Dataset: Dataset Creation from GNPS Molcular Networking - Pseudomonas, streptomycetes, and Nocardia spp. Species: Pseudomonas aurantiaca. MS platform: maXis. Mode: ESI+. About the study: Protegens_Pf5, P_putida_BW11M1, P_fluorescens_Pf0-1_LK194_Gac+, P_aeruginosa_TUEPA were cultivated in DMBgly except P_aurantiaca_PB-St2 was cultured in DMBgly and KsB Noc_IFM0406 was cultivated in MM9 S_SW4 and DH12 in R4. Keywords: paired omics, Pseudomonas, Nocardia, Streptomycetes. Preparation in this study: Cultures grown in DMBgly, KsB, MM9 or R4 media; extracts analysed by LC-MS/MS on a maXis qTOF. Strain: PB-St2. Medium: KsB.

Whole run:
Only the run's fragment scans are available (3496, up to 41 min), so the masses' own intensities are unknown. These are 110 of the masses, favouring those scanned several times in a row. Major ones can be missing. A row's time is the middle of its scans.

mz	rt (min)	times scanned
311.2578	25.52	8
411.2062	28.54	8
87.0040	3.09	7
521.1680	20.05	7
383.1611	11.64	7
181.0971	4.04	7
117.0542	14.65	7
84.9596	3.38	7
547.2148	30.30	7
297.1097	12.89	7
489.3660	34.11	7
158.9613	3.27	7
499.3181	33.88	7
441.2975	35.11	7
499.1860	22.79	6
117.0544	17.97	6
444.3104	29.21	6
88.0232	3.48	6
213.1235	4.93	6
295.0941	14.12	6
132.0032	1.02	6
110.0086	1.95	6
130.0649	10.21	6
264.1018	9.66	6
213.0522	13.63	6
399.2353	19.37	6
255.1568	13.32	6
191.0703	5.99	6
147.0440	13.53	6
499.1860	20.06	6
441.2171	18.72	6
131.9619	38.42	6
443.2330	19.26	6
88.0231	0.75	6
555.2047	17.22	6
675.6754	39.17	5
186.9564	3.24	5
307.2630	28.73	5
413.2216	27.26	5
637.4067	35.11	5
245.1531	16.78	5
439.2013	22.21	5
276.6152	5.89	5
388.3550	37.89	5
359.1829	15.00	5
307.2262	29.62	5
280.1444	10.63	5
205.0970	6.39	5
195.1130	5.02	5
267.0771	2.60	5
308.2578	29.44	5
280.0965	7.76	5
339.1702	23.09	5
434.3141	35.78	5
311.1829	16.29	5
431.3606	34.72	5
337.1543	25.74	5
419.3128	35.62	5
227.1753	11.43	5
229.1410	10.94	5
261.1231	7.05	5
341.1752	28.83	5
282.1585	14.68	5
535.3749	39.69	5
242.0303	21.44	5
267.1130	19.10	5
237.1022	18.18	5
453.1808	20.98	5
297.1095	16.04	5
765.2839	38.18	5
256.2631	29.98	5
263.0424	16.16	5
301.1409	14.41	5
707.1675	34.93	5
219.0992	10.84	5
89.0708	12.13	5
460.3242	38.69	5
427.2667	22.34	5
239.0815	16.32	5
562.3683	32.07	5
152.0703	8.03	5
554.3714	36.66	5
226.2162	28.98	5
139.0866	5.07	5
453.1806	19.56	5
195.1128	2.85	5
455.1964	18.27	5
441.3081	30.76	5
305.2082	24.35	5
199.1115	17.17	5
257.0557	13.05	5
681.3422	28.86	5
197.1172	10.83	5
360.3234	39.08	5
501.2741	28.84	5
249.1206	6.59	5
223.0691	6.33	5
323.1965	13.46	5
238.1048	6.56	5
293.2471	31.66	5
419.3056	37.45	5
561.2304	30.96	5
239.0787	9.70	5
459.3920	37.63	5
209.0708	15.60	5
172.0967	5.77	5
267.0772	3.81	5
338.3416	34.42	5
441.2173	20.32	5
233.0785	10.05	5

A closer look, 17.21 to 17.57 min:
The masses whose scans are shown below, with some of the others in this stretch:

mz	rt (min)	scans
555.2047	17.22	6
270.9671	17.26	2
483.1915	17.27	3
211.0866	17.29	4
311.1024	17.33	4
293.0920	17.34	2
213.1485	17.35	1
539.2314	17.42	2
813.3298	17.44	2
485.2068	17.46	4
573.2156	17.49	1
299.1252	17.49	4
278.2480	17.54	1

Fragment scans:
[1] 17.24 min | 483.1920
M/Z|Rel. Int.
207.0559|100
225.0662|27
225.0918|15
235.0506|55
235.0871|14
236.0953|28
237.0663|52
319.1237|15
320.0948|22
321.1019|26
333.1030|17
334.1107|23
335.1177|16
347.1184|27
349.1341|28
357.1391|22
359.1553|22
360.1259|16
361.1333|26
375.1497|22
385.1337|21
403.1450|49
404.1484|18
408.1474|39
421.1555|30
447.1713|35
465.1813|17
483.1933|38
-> Tentative composition C29H27N2O5+.
Peaks: 207.0559 C13H7N2O+; 225.0662 C13H9N2O2+; 225.0918 C15H13O2+; 235.0871 C15H11N2O+; 236.0953 C15H12N2O+•; 237.0663 C14H9N2O2+; 319.1237 C23H15N2+ (C6H12O5 lost); 320.0948 C22H12N2O+•; 321.1019 C22H13N2O+ (C7H14O4 lost); 333.1030 C23H13N2O+ (C6H14O4 lost); 334.1107 C23H14N2O+•; 335.1177 C23H15N2O+ (C6H12O4 lost); 347.1184 C24H15N2O+ (C5H12O4 lost); 349.1341 C24H17N2O+ (C5H10O4 lost); 357.1391 C26H17N2+; 359.1553 C26H19N2+ (C3H8O5 lost); 360.1259 C25H16N2O+•; 361.1333 C25H17N2O+ (C4H10O4 lost); 375.1497 C26H19N2O+ (C3H8O4 lost); 385.1337 C27H17N2O+; 403.1450 C27H19N2O2+; 408.1474 C26H20N2O3+•; 421.1555 C27H21N2O3+ (C2H6O2 lost); 447.1713 C29H23N2O3+ (2 H2O lost); 465.1813 C29H25N2O4+ (H2O lost); 483.1933 C29H27N2O5+ (precursor)

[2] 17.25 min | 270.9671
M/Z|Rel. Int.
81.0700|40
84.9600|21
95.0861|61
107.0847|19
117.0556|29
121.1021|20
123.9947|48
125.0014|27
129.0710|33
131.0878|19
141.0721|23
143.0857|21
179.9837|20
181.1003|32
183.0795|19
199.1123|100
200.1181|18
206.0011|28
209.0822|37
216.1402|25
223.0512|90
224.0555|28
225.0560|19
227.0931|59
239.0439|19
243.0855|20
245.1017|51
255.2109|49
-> Not annotated.

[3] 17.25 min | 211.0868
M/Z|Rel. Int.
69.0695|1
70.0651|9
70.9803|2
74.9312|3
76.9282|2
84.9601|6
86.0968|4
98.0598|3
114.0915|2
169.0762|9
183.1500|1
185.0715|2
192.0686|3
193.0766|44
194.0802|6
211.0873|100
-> Likely 1-acetyl beta carboline, CC(=O)c1nccc2c1[nH]c1ccccc12 (C13H10N2O, [M+H]+). Class: Harmala alkaloids.
Peaks: 169.0762 C11H9N2+ (C2H2O lost); 185.0715 C11H9N2O+ (C2H2 lost); 193.0766 C13H9N2+ (H2O lost); 211.0873 C13H11N2O+ (precursor)
Chance of each structure for C13H10N2O [M+H]+: 1-acetyl beta carboline, CC(=O)c1nccc2c1[nH]c1ccccc12 (87%); not listed (13%)

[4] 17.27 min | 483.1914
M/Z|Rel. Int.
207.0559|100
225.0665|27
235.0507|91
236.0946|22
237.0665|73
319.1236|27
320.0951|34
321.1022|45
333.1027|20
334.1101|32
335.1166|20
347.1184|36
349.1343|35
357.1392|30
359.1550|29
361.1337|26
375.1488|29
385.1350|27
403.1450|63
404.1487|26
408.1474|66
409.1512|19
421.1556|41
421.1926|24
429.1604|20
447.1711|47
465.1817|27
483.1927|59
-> Tentative composition C29H27N2O5+.
Peaks: 207.0559 C13H7N2O+; 225.0665 C13H9N2O2+; 236.0946 C15H12N2O+•; 237.0665 C14H9N2O2+; 319.1236 C23H15N2+ (C6H12O5 lost); 320.0951 C22H12N2O+•; 321.1022 C22H13N2O+ (C7H14O4 lost); 333.1027 C23H13N2O+ (C6H14O4 lost); 334.1101 C23H14N2O+•; 335.1166 C20H17NO4+•; 347.1184 C24H15N2O+ (C5H12O4 lost); 349.1343 C24H17N2O+ (C5H10O4 lost); 357.1392 C26H17N2+; 359.1550 C26H19N2+ (C3H8O5 lost); 361.1337 C25H17N2O+ (C4H10O4 lost); 375.1488 C26H19N2O+ (C3H8O4 lost); 385.1350 C27H17N2O+; 403.1450 C27H19N2O2+; 408.1474 C26H20N2O3+•; 421.1556 C27H21N2O3+ (C2H6O2 lost); 421.1926 C28H25N2O2+ (CH2O3 lost); 429.1604 C29H21N2O2+ (3 H2O lost); 447.1711 C29H23N2O3+ (2 H2O lost); 465.1817 C29H25N2O4+ (H2O lost); 483.1927 C29H27N2O5+ (precursor)

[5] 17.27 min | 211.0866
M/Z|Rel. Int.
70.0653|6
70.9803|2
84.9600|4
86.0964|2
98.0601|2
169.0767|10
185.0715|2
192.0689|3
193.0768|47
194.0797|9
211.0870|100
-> Likely 1-acetyl beta carboline, CC(=O)c1nccc2c1[nH]c1ccccc12 (C13H10N2O, [M+H]+). Class: Harmala alkaloids.
Peaks: 169.0767 C11H9N2+ (C2H2O lost); 185.0715 C11H9N2O+ (C2H2 lost); 193.0768 C13H9N2+ (H2O lost); 211.0870 C13H11N2O+ (precursor)
Chance of each structure for C13H10N2O [M+H]+: 1-acetyl beta carboline, CC(=O)c1nccc2c1[nH]c1ccccc12 (90%); not listed (10%)

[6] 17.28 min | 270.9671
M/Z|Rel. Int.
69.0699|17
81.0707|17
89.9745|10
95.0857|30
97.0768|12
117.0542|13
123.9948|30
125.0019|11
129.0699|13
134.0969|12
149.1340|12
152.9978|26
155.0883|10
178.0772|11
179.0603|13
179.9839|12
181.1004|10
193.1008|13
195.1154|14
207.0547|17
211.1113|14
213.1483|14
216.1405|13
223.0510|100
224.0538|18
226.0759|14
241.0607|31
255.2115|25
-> Fragments with one fitting formula: 69.0699 C5H9+.

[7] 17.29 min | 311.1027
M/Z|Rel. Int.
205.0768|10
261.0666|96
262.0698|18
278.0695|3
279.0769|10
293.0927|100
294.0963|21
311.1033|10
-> Likely formula C17H14N2O4 ([M+H]+, ion C17H15N2O4+).
Peaks: 205.0768 C14H9N2+ (C3H6O4 lost); 261.0666 C16H9N2O2+; 279.0769 C16H11N2O3+ (CH4O lost); 293.0927 C17H13N2O3+ (H2O lost); 311.1033 C17H15N2O4+ (precursor)
Chance of each structure for C17H14N2O4 [M+H]+: COC(=O)C(C)c1cccc2nc3c(C(=O)O)cccc3nc12 (in silico) (14%); COc1cc(C=Cc2nc3c(C(=O)O)cccc3[nH]2)ccc1O (10%); not listed (76%)

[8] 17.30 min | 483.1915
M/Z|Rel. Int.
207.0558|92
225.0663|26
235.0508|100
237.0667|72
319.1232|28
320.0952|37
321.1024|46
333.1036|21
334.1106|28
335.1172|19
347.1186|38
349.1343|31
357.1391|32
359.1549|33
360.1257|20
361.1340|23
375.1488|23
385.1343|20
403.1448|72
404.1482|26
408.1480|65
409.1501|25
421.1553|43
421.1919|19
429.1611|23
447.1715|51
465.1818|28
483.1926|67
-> Tentative composition C29H27N2O5+.
Peaks: 207.0558 C13H7N2O+; 225.0663 C13H9N2O2+; 237.0667 C14H9N2O2+; 319.1232 C23H15N2+ (C6H12O5 lost); 320.0952 C22H12N2O+•; 321.1024 C22H13N2O+ (C7H14O4 lost); 333.1036 C23H13N2O+ (C6H14O4 lost); 334.1106 C23H14N2O+•; 335.1172 C20H17NO4+•; 347.1186 C24H15N2O+ (C5H12O4 lost); 349.1343 C24H17N2O+ (C5H10O4 lost); 357.1391 C26H17N2+; 359.1549 C26H19N2+ (C3H8O5 lost); 360.1257 C25H16N2O+•; 361.1340 C25H17N2O+ (C4H10O4 lost); 375.1488 C26H19N2O+ (C3H8O4 lost); 385.1343 C27H17N2O+; 403.1448 C27H19N2O2+; 408.1480 C26H20N2O3+•; 421.1553 C27H21N2O3+ (C2H6O2 lost); 421.1919 C28H25N2O2+ (CH2O3 lost); 429.1611 C29H21N2O2+ (3 H2O lost); 447.1715 C29H23N2O3+ (2 H2O lost); 465.1818 C29H25N2O4+ (H2O lost); 483.1926 C29H27N2O5+ (precursor)

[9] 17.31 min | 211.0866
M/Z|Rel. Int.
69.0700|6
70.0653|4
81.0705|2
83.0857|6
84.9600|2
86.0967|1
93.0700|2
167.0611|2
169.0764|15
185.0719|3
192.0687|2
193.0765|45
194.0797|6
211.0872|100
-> Likely 1-acetyl beta carboline, CC(=O)c1nccc2c1[nH]c1ccccc12 (C13H10N2O, [M+H]+). Class: Harmala alkaloids.
Peaks: 169.0764 C11H9N2+ (C2H2O lost); 185.0719 C11H9N2O+ (C2H2 lost); 193.0765 C13H9N2+ (H2O lost); 211.0872 C13H11N2O+ (precursor)
Chance of each structure for C13H10N2O [M+H]+: 1-acetyl beta carboline, CC(=O)c1nccc2c1[nH]c1ccccc12 (89%); not listed (11%)

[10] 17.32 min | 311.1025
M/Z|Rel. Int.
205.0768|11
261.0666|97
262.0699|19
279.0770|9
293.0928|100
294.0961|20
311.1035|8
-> Likely formula C17H14N2O4 ([M+H]+, ion C17H15N2O4+).
Peaks: 205.0768 C14H9N2+ (C3H6O4 lost); 261.0666 C16H9N2O2+; 279.0770 C16H11N2O3+ (CH4O lost); 293.0928 C17H13N2O3+ (H2O lost); 311.1035 C17H15N2O4+ (precursor)
Chance of each structure for C17H14N2O4 [M+H]+: COC(=O)C(C)c1cccc2nc3c(C(=O)O)cccc3nc12 (in silico) (14%); COc1cc(C=Cc2nc3c(C(=O)O)cccc3[nH]2)ccc1O (10%); not listed (76%)

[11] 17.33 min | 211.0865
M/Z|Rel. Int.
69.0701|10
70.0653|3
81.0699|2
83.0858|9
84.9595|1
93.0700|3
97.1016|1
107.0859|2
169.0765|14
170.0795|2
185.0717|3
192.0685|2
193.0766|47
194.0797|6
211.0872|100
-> [M+H]+ of C13H10N2O; a weak lead is 1-acetyl beta carboline, CC(=O)c1nccc2c1[nH]c1ccccc12 or something close to it.
Peaks: 169.0765 C11H9N2+ (C2H2O lost); 185.0717 C11H9N2O+ (C2H2 lost); 193.0766 C13H9N2+ (H2O lost); 211.0872 C13H11N2O+ (precursor)
Chance of each structure for C13H10N2O [M+H]+: 1-acetyl beta carboline, CC(=O)c1nccc2c1[nH]c1ccccc12 (34%); 1-perimidin-4-ylideneethanol, CC(O)=c1ccc2cccc3ncnc1c23 (7%); not listed (59%)

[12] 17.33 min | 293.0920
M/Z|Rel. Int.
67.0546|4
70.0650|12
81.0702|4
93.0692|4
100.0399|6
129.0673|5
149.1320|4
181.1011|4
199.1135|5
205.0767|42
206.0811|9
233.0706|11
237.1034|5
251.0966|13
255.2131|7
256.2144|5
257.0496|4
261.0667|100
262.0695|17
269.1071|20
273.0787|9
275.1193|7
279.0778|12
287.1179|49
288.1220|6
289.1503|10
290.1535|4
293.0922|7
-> Elutes with scan 7, and the two masses fit one molecule, C17H14N2O4, as [M+H]+ there and [M+H-H2O]+ here. So this ion is probably C17H13N2O3+.
Peaks: 100.0399 C4H6NO2+ (C13H7NO lost); 181.1011 C14H13+ (C3N2O3 lost); 205.0767 C14H9N2+ (C3H4O3 lost); 233.0706 C15H9N2O+ (C2H4O2 lost); 237.1034 C15H13N2O+ (C2O2 lost); 261.0667 C16H9N2O2+ (CH4O lost); 279.0778 C16H11N2O3+ (CH2 lost); 293.0922 C17H13N2O3+ (precursor)

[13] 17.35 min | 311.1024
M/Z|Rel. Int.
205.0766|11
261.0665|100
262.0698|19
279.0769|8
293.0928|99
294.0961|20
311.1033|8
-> Likely formula C17H14N2O4 ([M+H]+, ion C17H15N2O4+).
Peaks: 205.0766 C14H9N2+ (C3H6O4 lost); 261.0665 C16H9N2O2+; 279.0769 C16H11N2O3+ (CH4O lost); 293.0928 C17H13N2O3+ (H2O lost); 311.1033 C17H15N2O4+ (precursor)
Chance of each structure for C17H14N2O4 [M+H]+: COC(=O)C(C)c1cccc2nc3c(C(=O)O)cccc3nc12 (in silico) (14%); COc1cc(C=Cc2nc3c(C(=O)O)cccc3[nH]2)ccc1O (10%); not listed (76%)

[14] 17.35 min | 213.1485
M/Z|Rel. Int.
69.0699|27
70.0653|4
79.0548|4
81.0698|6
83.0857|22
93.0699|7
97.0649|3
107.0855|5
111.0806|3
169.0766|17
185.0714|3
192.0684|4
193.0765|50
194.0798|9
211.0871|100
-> Tentative composition C12H21O3+. Some main peaks are unassigned, so the spectrum may be mixed.

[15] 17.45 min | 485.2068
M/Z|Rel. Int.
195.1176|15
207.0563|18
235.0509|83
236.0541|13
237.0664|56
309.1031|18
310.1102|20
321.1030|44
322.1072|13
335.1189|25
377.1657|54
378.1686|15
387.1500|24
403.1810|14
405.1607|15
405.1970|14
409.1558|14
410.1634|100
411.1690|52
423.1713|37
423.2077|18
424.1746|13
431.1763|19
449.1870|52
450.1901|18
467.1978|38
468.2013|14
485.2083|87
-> Likely formula C29H28N2O5 ([M+H]+, ion C29H29N2O5+).
Peaks: 195.1176 C15H15+; 207.0563 C13H7N2O+; 237.0664 C14H9N2O2+; 309.1031 C21H13N2O+ (C8H16O4 lost); 310.1102 C21H14N2O+•; 321.1030 C22H13N2O+ (C7H16O4 lost); 335.1189 C23H15N2O+ (C6H14O4 lost); 377.1657 C26H21N2O+ (C3H8O4 lost); 387.1500 C27H19N2O+; 403.1810 C28H23N2O+; 405.1607 C27H21N2O2+; 405.1970 C28H25N2O+ (CH4O4 lost); 409.1558 C26H21N2O3+ (C3H8O2 lost); 410.1634 C26H22N2O3+•; 423.1713 C27H23N2O3+ (C2H6O2 lost); 423.2077 C28H27N2O2+ (CH2O3 lost); 431.1763 C29H23N2O2+ (3 H2O lost); 449.1870 C29H25N2O3+ (2 H2O lost); 467.1978 C29H27N2O4+ (H2O lost); 485.2083 C29H29N2O5+ (precursor)

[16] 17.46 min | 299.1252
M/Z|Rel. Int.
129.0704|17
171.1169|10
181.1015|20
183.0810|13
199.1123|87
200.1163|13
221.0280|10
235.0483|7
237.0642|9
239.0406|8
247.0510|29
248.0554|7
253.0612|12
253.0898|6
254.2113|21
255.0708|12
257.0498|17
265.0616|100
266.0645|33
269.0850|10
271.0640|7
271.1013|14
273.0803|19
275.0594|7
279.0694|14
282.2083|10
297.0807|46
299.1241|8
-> Likely metal adduct ion.

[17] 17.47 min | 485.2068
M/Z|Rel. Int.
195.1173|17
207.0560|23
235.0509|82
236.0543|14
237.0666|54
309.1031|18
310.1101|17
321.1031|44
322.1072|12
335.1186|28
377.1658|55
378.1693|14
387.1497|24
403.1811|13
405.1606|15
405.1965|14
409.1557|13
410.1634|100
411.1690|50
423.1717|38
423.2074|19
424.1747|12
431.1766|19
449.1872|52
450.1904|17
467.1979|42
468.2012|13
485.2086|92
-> Likely formula C29H28N2O5 ([M+H]+, ion C29H29N2O5+).
Peaks: 195.1173 C15H15+; 207.0560 C13H7N2O+; 237.0666 C14H9N2O2+; 309.1031 C21H13N2O+ (C8H16O4 lost); 310.1101 C21H14N2O+•; 321.1031 C22H13N2O+ (C7H16O4 lost); 335.1186 C23H15N2O+ (C6H14O4 lost); 377.1658 C26H21N2O+ (C3H8O4 lost); 387.1497 C27H19N2O+; 403.1811 C28H23N2O+; 405.1606 C27H21N2O2+; 405.1965 C28H25N2O+ (CH4O4 lost); 409.1557 C26H21N2O3+ (C3H8O2 lost); 410.1634 C26H22N2O3+•; 423.1717 C27H23N2O3+ (C2H6O2 lost); 423.2074 C28H27N2O2+ (CH2O3 lost); 431.1766 C29H23N2O2+ (3 H2O lost); 449.1872 C29H25N2O3+ (2 H2O lost); 467.1979 C29H27N2O4+ (H2O lost); 485.2086 C29H29N2O5+ (precursor)

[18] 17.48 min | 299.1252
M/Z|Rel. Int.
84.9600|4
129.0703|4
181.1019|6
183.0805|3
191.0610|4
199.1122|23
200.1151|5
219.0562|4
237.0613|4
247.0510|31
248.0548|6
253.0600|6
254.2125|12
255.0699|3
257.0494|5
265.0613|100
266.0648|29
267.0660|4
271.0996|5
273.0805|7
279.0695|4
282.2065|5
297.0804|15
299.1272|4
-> Likely metal adduct ion.

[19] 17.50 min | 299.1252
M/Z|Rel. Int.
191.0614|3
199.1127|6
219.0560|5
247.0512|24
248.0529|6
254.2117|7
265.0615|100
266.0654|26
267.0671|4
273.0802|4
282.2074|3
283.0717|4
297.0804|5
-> Likely metal adduct ion.

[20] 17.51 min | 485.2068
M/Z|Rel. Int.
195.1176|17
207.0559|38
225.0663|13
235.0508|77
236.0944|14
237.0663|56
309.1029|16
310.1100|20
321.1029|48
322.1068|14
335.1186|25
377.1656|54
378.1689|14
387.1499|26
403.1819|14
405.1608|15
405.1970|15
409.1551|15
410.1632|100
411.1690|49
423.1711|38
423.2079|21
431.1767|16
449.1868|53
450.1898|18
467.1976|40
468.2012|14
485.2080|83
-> Likely formula C29H28N2O5 ([M+H]+, ion C29H29N2O5+).
Peaks: 195.1176 C15H15+; 207.0559 C13H7N2O+; 225.0663 C13H9N2O2+; 236.0944 C15H12N2O+•; 237.0663 C14H9N2O2+; 309.1029 C21H13N2O+ (C8H16O4 lost); 310.1100 C21H14N2O+•; 321.1029 C22H13N2O+ (C7H16O4 lost); 335.1186 C23H15N2O+ (C6H14O4 lost); 377.1656 C26H21N2O+ (C3H8O4 lost); 387.1499 C27H19N2O+; 403.1819 C28H23N2O+; 405.1608 C27H21N2O2+; 405.1970 C28H25N2O+ (CH4O4 lost); 409.1551 C26H21N2O3+ (C3H8O2 lost); 410.1632 C26H22N2O3+•; 423.1711 C27H23N2O3+ (C2H6O2 lost); 423.2079 C28H27N2O2+ (CH2O3 lost); 431.1767 C29H23N2O2+ (3 H2O lost); 449.1868 C29H25N2O3+ (2 H2O lost); 467.1976 C29H27N2O4+ (H2O lost); 485.2080 C29H29N2O5+ (precursor)

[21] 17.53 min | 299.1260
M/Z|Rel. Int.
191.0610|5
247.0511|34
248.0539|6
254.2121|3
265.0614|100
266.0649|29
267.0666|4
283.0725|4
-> Likely metal adduct ion.

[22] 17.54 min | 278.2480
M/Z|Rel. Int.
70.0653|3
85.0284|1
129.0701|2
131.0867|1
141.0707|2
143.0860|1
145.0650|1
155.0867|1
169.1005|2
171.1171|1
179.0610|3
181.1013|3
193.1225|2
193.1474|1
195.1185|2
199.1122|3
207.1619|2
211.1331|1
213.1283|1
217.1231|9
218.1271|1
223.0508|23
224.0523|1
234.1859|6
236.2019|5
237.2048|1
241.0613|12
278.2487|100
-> Losses from the precursor: C3H6 to 236.2019. Fragments with one fitting formula: 70.0653 C4H8N+.

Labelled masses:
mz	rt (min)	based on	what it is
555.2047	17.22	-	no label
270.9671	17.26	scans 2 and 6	no label
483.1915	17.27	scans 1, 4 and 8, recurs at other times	tentatively C29H27N2O5+ (perhaps background, or a peak's tail)
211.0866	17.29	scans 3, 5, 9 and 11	likely 1-acetyl beta carboline, C13H10N2O [M+H]+
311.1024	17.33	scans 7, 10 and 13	probably C17H14N2O4 [M+H]+
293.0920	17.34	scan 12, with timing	probably [M+H-H2O]+ of the molecule that gives 311.1024 (C17H14N2O4)
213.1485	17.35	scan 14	tentatively C12H21O3+ (the spectrum may be mixed)
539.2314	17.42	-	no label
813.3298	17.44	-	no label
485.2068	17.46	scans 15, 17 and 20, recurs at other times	probably C29H28N2O5 [M+H]+ (perhaps background, or a peak's tail)
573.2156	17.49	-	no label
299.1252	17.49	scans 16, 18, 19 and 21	probably a metal adduct ion
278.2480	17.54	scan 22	no label

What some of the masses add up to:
- At 17.33 min, 2 masses probably come from one molecule, C17H14N2O4: 311.1024 [M+H]+ and 293.0920 [M+H-H2O]+.